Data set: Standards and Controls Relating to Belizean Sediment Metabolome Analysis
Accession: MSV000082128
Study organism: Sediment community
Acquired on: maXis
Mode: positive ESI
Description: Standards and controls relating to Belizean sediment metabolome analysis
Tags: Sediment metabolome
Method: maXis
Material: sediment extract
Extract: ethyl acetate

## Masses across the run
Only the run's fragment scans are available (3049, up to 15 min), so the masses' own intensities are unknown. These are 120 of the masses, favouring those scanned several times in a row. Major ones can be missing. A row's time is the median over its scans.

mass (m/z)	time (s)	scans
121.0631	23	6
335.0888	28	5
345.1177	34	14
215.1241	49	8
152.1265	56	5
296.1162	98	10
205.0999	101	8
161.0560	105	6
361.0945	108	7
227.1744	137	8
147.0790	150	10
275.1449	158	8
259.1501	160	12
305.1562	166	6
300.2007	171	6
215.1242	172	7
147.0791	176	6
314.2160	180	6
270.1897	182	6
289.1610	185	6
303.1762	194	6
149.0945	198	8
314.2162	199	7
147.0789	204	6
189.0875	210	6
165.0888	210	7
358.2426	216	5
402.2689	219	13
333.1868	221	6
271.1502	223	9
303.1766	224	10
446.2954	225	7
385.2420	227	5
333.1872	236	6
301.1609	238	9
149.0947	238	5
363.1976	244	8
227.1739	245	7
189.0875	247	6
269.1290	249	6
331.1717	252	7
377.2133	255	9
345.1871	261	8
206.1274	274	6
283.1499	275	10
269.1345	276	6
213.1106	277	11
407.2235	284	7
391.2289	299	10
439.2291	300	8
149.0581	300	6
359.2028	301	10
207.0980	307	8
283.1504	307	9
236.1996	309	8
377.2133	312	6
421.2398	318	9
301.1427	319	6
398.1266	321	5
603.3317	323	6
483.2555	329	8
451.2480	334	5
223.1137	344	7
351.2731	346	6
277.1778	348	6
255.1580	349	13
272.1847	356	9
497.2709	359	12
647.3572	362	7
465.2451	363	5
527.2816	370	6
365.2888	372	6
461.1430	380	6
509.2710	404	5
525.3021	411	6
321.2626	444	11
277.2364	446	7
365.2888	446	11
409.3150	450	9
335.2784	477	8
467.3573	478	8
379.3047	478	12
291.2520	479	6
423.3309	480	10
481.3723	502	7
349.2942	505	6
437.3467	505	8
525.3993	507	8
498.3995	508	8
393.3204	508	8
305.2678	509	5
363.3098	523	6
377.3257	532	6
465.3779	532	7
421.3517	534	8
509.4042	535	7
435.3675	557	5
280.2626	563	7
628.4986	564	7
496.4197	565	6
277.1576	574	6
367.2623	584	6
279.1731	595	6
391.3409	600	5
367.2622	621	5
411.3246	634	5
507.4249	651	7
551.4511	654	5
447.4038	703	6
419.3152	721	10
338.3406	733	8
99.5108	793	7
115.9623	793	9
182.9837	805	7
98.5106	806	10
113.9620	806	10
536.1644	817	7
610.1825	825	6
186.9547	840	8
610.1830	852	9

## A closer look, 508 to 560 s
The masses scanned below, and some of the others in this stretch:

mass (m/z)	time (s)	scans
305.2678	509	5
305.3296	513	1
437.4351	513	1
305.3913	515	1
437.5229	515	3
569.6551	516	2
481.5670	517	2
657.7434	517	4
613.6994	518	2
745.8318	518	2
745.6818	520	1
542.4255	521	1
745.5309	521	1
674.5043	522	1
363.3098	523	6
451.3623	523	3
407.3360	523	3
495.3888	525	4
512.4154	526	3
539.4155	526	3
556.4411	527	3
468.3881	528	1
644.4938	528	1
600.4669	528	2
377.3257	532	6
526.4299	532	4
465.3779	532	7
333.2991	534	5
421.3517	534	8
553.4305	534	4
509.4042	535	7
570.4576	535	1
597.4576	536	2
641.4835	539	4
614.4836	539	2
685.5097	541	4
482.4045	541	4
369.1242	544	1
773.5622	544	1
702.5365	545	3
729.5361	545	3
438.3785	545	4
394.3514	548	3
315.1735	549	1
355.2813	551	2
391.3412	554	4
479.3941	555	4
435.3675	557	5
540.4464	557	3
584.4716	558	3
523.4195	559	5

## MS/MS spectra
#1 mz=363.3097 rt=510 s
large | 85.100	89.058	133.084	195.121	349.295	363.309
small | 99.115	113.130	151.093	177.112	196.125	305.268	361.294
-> Formula candidates: C20H43O5+, score 0.21. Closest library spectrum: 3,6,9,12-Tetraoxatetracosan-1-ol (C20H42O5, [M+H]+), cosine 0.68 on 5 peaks; too weak to name it.

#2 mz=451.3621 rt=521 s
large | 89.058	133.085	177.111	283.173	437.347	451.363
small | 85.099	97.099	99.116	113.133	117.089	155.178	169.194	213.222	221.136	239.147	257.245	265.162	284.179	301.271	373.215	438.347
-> Small ions: 169.194 C12H25+, 99.116 C7H15+. Formula: undetermined. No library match.

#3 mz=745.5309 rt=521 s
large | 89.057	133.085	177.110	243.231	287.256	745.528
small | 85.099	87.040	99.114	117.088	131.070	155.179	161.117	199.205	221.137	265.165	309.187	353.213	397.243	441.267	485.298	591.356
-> Small ions: 133.085 C6H13O3+, 131.070 C6H11O3+. Formula: undetermined. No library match.

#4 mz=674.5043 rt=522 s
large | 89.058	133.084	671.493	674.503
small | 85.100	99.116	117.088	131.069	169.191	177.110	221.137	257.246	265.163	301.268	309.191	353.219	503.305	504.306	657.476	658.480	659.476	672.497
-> Likely formula C33H68O12 ([M+NH4]+, ion C33H72NO12+).

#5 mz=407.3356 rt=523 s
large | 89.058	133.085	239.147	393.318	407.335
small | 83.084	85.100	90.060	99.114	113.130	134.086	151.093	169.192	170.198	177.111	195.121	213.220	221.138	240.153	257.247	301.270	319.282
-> Tentatively Laureth-5, CCCCCCCCCCCCOCCOCCOCCOCCOCCO or a related isomer (C22H46O6, [M+H]+). Estimated probability 0.67. Likely class: Organooxygen compounds.
Peak assignments:
85.100 C6H13+
195.121 C8H19O5+
213.220 C14H29O+
239.147 C10H23O6+
257.247 C16H33O2+
393.318 C21H45O6+ (loss of CH2)
407.335 C22H47O6+ precursor

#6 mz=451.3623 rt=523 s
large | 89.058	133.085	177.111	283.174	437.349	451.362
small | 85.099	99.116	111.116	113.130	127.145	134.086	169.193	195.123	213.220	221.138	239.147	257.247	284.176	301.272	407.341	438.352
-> Likely formula C24H50O7 ([M+H]+, ion C24H51O7+). Estimated probability 0.98.
Possible structures for C24H50O7 [M+H]+ (probability):
0.46 Hexaethylene glycol monododecyl ether, CCCCCCCCCCCCOCCOCCOCCOCCOCCOCCO
0.54 none of these
Peak assignments:
99.116 C7H15+
111.116 C8H15+
169.193 C12H25+
213.220 C14H29O+
239.147 C10H23O6+
283.174 C12H27O7+
301.272 C18H37O3+
451.362 C24H51O7+ precursor

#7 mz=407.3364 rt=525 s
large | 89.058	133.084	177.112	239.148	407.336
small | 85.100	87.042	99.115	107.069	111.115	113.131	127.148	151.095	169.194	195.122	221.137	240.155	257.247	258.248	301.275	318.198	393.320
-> Neutral formula C22H46O6 ([M+H]+); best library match Laureth-5, SMILES CCCCCCCCCCCCOCCOCCOCCOCCOCCO. Chain, branch and double-bond positions are not determined.
Peak assignments:
85.100 C6H13+
99.115 C7H15+
111.115 C8H15+
113.131 C8H17+
151.095 C6H15O4+
169.194 C12H25+
239.148 C10H23O6+
407.336 C22H47O6+ precursor

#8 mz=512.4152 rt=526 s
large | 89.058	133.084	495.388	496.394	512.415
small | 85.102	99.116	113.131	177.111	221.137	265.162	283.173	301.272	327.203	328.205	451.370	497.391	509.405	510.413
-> Best ion formula, uncertain: C26H58NO8+. Another ion of the same compound would help confirm this.

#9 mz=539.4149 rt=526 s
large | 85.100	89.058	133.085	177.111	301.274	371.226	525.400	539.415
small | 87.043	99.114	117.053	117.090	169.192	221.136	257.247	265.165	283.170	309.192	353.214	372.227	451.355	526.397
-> Small ions: 117.090 C6H13O2+, 117.053 C5H9O3+, 87.043 C4H7O2+. Formula: undetermined. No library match.

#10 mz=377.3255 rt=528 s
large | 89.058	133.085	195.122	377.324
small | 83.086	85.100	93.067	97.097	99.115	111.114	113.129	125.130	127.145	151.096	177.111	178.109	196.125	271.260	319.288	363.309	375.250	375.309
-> Likely formula C21H44O5 ([M+H]+, ion C21H45O5+). Estimated probability 0.95. Likely class: Organooxygen compounds.
Possible structures for C21H44O5 [M+H]+ (probability):
0.43 2-[2-[2-(2-tridecoxyethoxy)ethoxy]ethoxy]ethanol, CCCCCCCCCCCCCOCCOCCOCCOCCO
0.05 2-[2-[2-[2-(11-methyldodecoxy)ethoxy]ethoxy]ethoxy]ethanol, CC(C)CCCCCCCCCCOCCOCCOCCOCCO
0.52 none of these
Peak assignments:
83.086 C6H11+
85.100 C6H13+
151.096 C6H15O4+
195.122 C8H19O5+
363.309 C20H43O5+ (loss of CH2)
377.324 C21H45O5+ precursor

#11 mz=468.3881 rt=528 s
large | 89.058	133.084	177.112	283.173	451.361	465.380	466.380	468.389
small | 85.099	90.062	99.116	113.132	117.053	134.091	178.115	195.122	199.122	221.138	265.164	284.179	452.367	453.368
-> Comes out with scan 6, and together they fit one molecule, C24H50O7, as [M+H]+ there and [M+NH4]+ here. So this ion is probably C24H54NO7+.
Peak assignments:
99.116 C7H15+
195.122 C8H19O5+
283.173 C12H27O7+
451.361 C24H51O7+ (loss of NH3)
468.389 C24H54NO7+ precursor

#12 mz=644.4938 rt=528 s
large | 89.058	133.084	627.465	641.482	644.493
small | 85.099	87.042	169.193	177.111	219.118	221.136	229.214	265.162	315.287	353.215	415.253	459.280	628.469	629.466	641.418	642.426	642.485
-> Tentatively CCCCCCCCCCCCOCCOCCOCCOCCOCCOCCOCCOCCOCCOCCO or a related isomer (C32H66O11, [M+NH4]+). Estimated probability 0.69. Likely class: Organooxygen compounds.
Peak assignments:
89.058 C4H9O2+
133.084 C6H13O3+
169.193 C12H25+
177.111 C8H17O4+
221.136 C10H21O5+
229.214 C14H29O2+
265.162 C12H25O6+
315.287 C19H39O3+
353.215 C16H33O8+
627.465 C32H67O11+ (loss of NH3)
644.493 C32H70NO11+ precursor

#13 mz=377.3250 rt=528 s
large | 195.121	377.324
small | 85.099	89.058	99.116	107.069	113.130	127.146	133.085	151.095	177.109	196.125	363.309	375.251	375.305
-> Likely formula C21H44O5 ([M+H]+, ion C21H45O5+). This scan alone may not settle the call. Estimated probability 0.82.
Peak assignments:
99.116 C7H15+
107.069 C4H11O3+
151.095 C6H15O4+
195.121 C8H19O5+
363.309 C20H43O5+ (loss of CH2)
377.324 C21H45O5+ precursor

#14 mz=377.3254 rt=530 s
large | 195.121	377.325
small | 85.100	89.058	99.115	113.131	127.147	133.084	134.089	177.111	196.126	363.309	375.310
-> Likely formula C21H44O5 ([M+H]+, ion C21H45O5+). Estimated probability 0.97. Likely class: Organooxygen compounds.
Possible structures for C21H44O5 [M+H]+ (probability):
0.43 2-[2-[2-(2-tridecoxyethoxy)ethoxy]ethoxy]ethanol, CCCCCCCCCCCCCOCCOCCOCCOCCO
0.05 2-[2-[2-[2-(11-methyldodecoxy)ethoxy]ethoxy]ethoxy]ethanol, CC(C)CCCCCCCCCCOCCOCCOCCOCCO
0.52 none of these
Peak assignments:
85.100 C6H13+
99.115 C7H15+
113.131 C8H17+
127.147 C9H19+
195.121 C8H19O5+
363.309 C20H43O5+ (loss of CH2)
377.325 C21H45O5+ precursor

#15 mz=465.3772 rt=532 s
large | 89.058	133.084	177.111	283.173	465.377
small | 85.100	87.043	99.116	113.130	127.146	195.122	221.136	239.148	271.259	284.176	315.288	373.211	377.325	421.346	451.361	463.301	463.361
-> Likely formula C25H52O7 ([M+H]+, ion C25H53O7+). Estimated probability 0.98.
Possible structures for C25H52O7 [M+H]+ (probability):
0.34 CCCCCCCCCCCCCOCCOCCOCCOCCOCCOCCO
0.13 CC(C)CCCCCCCCCCOCCOCCOCCOCCOCCOCCO
0.53 none of these
Peak assignments:
85.100 C6H13+
87.043 C4H7O2+
99.116 C7H15+
195.122 C8H19O5+
239.148 C10H23O6+
283.173 C12H27O7+
315.288 C19H39O3+
377.325 C21H45O5+ (loss of C4H8O2)
451.361 C24H51O7+ (loss of CH2)
465.377 C25H53O7+ precursor

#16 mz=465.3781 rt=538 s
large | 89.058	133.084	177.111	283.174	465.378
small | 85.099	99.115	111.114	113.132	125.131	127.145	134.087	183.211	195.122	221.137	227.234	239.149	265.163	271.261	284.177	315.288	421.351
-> Likely formula C25H52O7 ([M+H]+, ion C25H53O7+). Estimated probability 0.99.
Possible structures for C25H52O7 [M+H]+ (probability):
0.34 CCCCCCCCCCCCCOCCOCCOCCOCCOCCOCCO
0.13 CC(C)CCCCCCCCCCOCCOCCOCCOCCOCCOCCO
0.53 none of these
Peak assignments:
113.132 C8H17+
125.131 C9H17+
195.122 C8H19O5+
265.163 C12H25O6+
271.261 C17H35O2+
283.174 C12H27O7+
315.288 C19H39O3+
421.351 C23H49O6+ (loss of C2H4O)
465.378 C25H53O7+ precursor

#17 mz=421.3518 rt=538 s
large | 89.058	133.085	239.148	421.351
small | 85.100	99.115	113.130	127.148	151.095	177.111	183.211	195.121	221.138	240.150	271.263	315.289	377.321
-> Likely formula C23H48O6 ([M+H]+, ion C23H49O6+). Estimated probability 0.97. Likely class: Organooxygen compounds.
Possible structures for C23H48O6 [M+H]+ (probability):
0.46 2-[2-[2-[2-(2-tridecoxyethoxy)ethoxy]ethoxy]ethoxy]ethanol, CCCCCCCCCCCCCOCCOCCOCCOCCOCCO
0.04 CC(C)CC(C)CC(C)CC(C)COCCOCCOCCOCCOCCO
0.03 CC(C)CC(C)CCCC(C)CCOCCOCCOCCOCCOCCO
0.47 none of these
Peak assignments:
85.100 C6H13+
127.148 C9H19+
151.095 C6H15O4+
195.121 C8H19O5+
239.148 C10H23O6+
421.351 C23H49O6+ precursor

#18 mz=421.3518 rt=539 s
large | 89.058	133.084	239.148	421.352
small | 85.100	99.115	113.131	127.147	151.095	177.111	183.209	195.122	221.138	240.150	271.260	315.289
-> Likely formula C23H48O6 ([M+H]+, ion C23H49O6+). Estimated probability 0.97. Likely class: Organooxygen compounds.
Possible structures for C23H48O6 [M+H]+ (probability):
0.46 2-[2-[2-[2-(2-tridecoxyethoxy)ethoxy]ethoxy]ethoxy]ethanol, CCCCCCCCCCCCCOCCOCCOCCOCCOCCO
0.04 CC(C)CC(C)CC(C)CC(C)COCCOCCOCCOCCOCCO
0.03 CC(C)CC(C)CCCC(C)CCOCCOCCOCCOCCOCCO
0.47 none of these
Peak assignments:
85.100 C6H13+
113.131 C8H17+
127.147 C9H19+
195.122 C8H19O5+
239.148 C10H23O6+
421.352 C23H49O6+ precursor

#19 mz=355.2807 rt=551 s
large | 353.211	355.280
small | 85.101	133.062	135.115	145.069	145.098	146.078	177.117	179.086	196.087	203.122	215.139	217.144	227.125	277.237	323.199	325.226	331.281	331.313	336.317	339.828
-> Best ion formula, uncertain: C19H40NaO4+. Another ion of the same compound would help confirm this.

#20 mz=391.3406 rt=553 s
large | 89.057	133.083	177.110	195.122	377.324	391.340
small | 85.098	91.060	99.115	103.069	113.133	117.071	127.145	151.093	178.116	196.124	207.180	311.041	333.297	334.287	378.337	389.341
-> Tentatively 2-[2-[2-(2-tetradecoxyethoxy)ethoxy]ethoxy]ethanol, CCCCCCCCCCCCCCOCCOCCOCCOCCO or a related isomer (C22H46O5, [M+H]+). Estimated probability 0.61. Likely class: Organooxygen compounds.
Peak assignments:
195.122 C8H19O5+
333.297 C19H41O4+ (loss of C3H6O)
377.324 C21H45O5+ (loss of CH2)
391.340 C22H47O5+ precursor

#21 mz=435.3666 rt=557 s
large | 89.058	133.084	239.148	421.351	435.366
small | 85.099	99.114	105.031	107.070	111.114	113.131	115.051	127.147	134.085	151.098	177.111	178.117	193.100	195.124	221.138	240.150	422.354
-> Likely formula C24H50O6 ([M+H]+, ion C24H51O6+). This scan alone may not settle the call. Estimated probability 0.88.
Possible structures for C24H50O6 [M+H]+ (probability):
0.34 CCCCCCCCCCCCCCOCCOCCOCCOCCOCCO
0.11 CCCCCCCOCCOCCOCCOCCOCCOCCCCCCC
0.03 CCCCCCCCOCCOCCOCCOCCOCCOCCCCCC
0.52 none of these
Peak assignments:
107.070 C4H11O3+
113.131 C8H17+
127.147 C9H19+
239.148 C10H23O6+
421.351 C23H49O6+ (loss of CH2)
435.366 C24H51O6+ precursor

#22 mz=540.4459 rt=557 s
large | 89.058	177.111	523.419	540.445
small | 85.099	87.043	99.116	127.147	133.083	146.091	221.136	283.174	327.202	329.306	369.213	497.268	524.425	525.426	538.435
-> Best ion formula, uncertain: C28H62NO8+. Another ion of the same compound would help confirm this. Estimated probability 0.89.
Peak assignments:
87.043 C4H7O2+
99.116 C7H15+
127.147 C9H19+
523.419 C28H59O8+ (loss of NH3)
540.445 C28H62NO8+ precursor

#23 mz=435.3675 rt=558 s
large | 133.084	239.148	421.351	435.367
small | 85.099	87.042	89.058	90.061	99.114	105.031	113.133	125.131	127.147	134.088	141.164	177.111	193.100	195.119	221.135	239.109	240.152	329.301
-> Likely formula C24H50O6 ([M+H]+, ion C24H51O6+). Estimated probability 0.96. Likely class: Organooxygen compounds.
Possible structures for C24H50O6 [M+H]+ (probability):
0.42 CCCCCCCCCCCCCCOCCOCCOCCOCCOCCO
0.11 CCCCCCCCOCCOCCOCCOCCOCCOCCCCCC
0.03 CCCCCCCOCCOCCOCCOCCOCCOCCCCCCC
0.44 none of these
Peak assignments:
127.147 C9H19+
141.164 C10H21+
239.148 C10H23O6+
435.367 C24H51O6+ precursor

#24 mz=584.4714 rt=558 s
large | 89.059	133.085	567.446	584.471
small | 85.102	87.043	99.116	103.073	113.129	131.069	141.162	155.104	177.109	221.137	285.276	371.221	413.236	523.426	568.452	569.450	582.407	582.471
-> Best ion formula, uncertain: C30H66NO9+. The call may need more than this one scan.

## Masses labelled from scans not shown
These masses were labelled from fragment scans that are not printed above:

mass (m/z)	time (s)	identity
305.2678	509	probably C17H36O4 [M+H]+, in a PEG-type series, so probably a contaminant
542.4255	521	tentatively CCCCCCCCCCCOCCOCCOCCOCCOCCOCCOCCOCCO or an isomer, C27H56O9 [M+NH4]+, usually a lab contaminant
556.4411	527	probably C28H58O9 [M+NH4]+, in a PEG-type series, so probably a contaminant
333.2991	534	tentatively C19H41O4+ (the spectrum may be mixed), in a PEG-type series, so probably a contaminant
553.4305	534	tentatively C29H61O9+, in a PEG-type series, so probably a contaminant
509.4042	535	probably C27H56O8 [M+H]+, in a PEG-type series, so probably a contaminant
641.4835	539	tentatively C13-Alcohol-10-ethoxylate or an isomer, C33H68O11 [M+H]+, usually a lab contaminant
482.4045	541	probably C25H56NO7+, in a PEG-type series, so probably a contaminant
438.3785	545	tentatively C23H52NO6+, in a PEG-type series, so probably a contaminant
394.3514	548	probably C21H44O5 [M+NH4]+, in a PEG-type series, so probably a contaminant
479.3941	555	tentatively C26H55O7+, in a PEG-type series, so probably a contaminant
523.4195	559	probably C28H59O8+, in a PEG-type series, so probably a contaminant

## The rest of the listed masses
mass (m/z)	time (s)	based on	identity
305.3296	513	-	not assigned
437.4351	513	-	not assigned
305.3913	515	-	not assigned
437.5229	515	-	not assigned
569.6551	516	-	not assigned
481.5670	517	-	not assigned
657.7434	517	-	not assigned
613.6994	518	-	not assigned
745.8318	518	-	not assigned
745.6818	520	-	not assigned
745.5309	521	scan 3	not assigned
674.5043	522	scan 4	probably C33H68O12 [M+NH4]+, in a PEG-type series, so probably a contaminant
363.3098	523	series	probably an ethoxylated polymer, one of a series 44.026 Da apart in neutral mass
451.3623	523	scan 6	probably C24H50O7 [M+H]+, in a PEG-type series, so probably a contaminant
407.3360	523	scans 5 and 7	putatively Laureth-5 or an isomer, C22H46O6 [M+H]+, usually a lab contaminant
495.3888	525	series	probably an ethoxylated polymer, one of a series 44.026 Da apart in neutral mass
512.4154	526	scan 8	tentatively C26H58NO8+, in a PEG-type series, so probably a contaminant
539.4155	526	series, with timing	probably [M+H]+ of the molecule that gives 556.4411 (C28H58O9), in a PEG-type series, so probably a contaminant
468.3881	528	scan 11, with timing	probably [M+NH4]+ of the molecule that gives 451.3623 (C24H50O7), in a PEG-type series, so probably a contaminant
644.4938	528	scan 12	tentatively CCCCCCCCCCCCOCCOCCOCCOCCOCCOCCOCCOCCOCCOCCO or an isomer, C32H66O11 [M+NH4]+, usually a lab contaminant
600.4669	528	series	probably an ethoxylated polymer, one of a series 44.026 Da apart in neutral mass
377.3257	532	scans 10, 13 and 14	probably C21H44O5 [M+H]+, in a PEG-type series, so probably a contaminant
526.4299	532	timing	probably [M+NH4]+ of the molecule that gives 509.4042 (C27H56O8), in a PEG-type series, so probably a contaminant
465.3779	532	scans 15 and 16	probably C25H52O7 [M+H]+, in a PEG-type series, so probably a contaminant
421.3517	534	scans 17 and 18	probably C23H48O6 [M+H]+, in a PEG-type series, so probably a contaminant
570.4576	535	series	probably an ethoxylated polymer, one of a series 44.026 Da apart in neutral mass
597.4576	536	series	probably an ethoxylated polymer, one of a series 44.026 Da apart in neutral mass
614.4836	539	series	probably an ethoxylated polymer, one of a series 44.026 Da apart in neutral mass
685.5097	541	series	probably an ethoxylated polymer, one of a series 44.026 Da apart in neutral mass
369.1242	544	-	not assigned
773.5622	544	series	probably an ethoxylated polymer, one of a series 44.026 Da apart in neutral mass
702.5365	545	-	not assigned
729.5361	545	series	probably an ethoxylated polymer, one of a series 44.026 Da apart in neutral mass
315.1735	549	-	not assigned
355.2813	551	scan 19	tentatively C19H40NaO4+
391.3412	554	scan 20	tentatively 2-[2-[2-(2-tetradecoxyethoxy)ethoxy]ethoxy]ethanol or an isomer, C22H46O5 [M+H]+, usually a lab contaminant
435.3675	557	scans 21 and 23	probably C24H50O6 [M+H]+, in a PEG-type series, so probably a contaminant
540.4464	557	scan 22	tentatively C28H62NO8+, in a PEG-type series, so probably a contaminant
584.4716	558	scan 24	tentatively C30H66NO9+, in a PEG-type series, so probably a contaminant

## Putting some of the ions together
- At 523 s, 2 masses probably come from one molecule, C24H50O7, in a PEG-type series, so probably a contaminant: 451.3623 [M+H]+ and 468.3881 [M+NH4]+.
- At 527 s, 2 masses probably come from one molecule, C28H58O9, in a PEG-type series, so probably a contaminant: 556.4411 [M+NH4]+ and 539.4155 [M+H]+.
- At 535 s, 2 masses probably come from one molecule, C27H56O8, in a PEG-type series, so probably a contaminant: 509.4042 [M+H]+ and 526.4299 [M+NH4]+.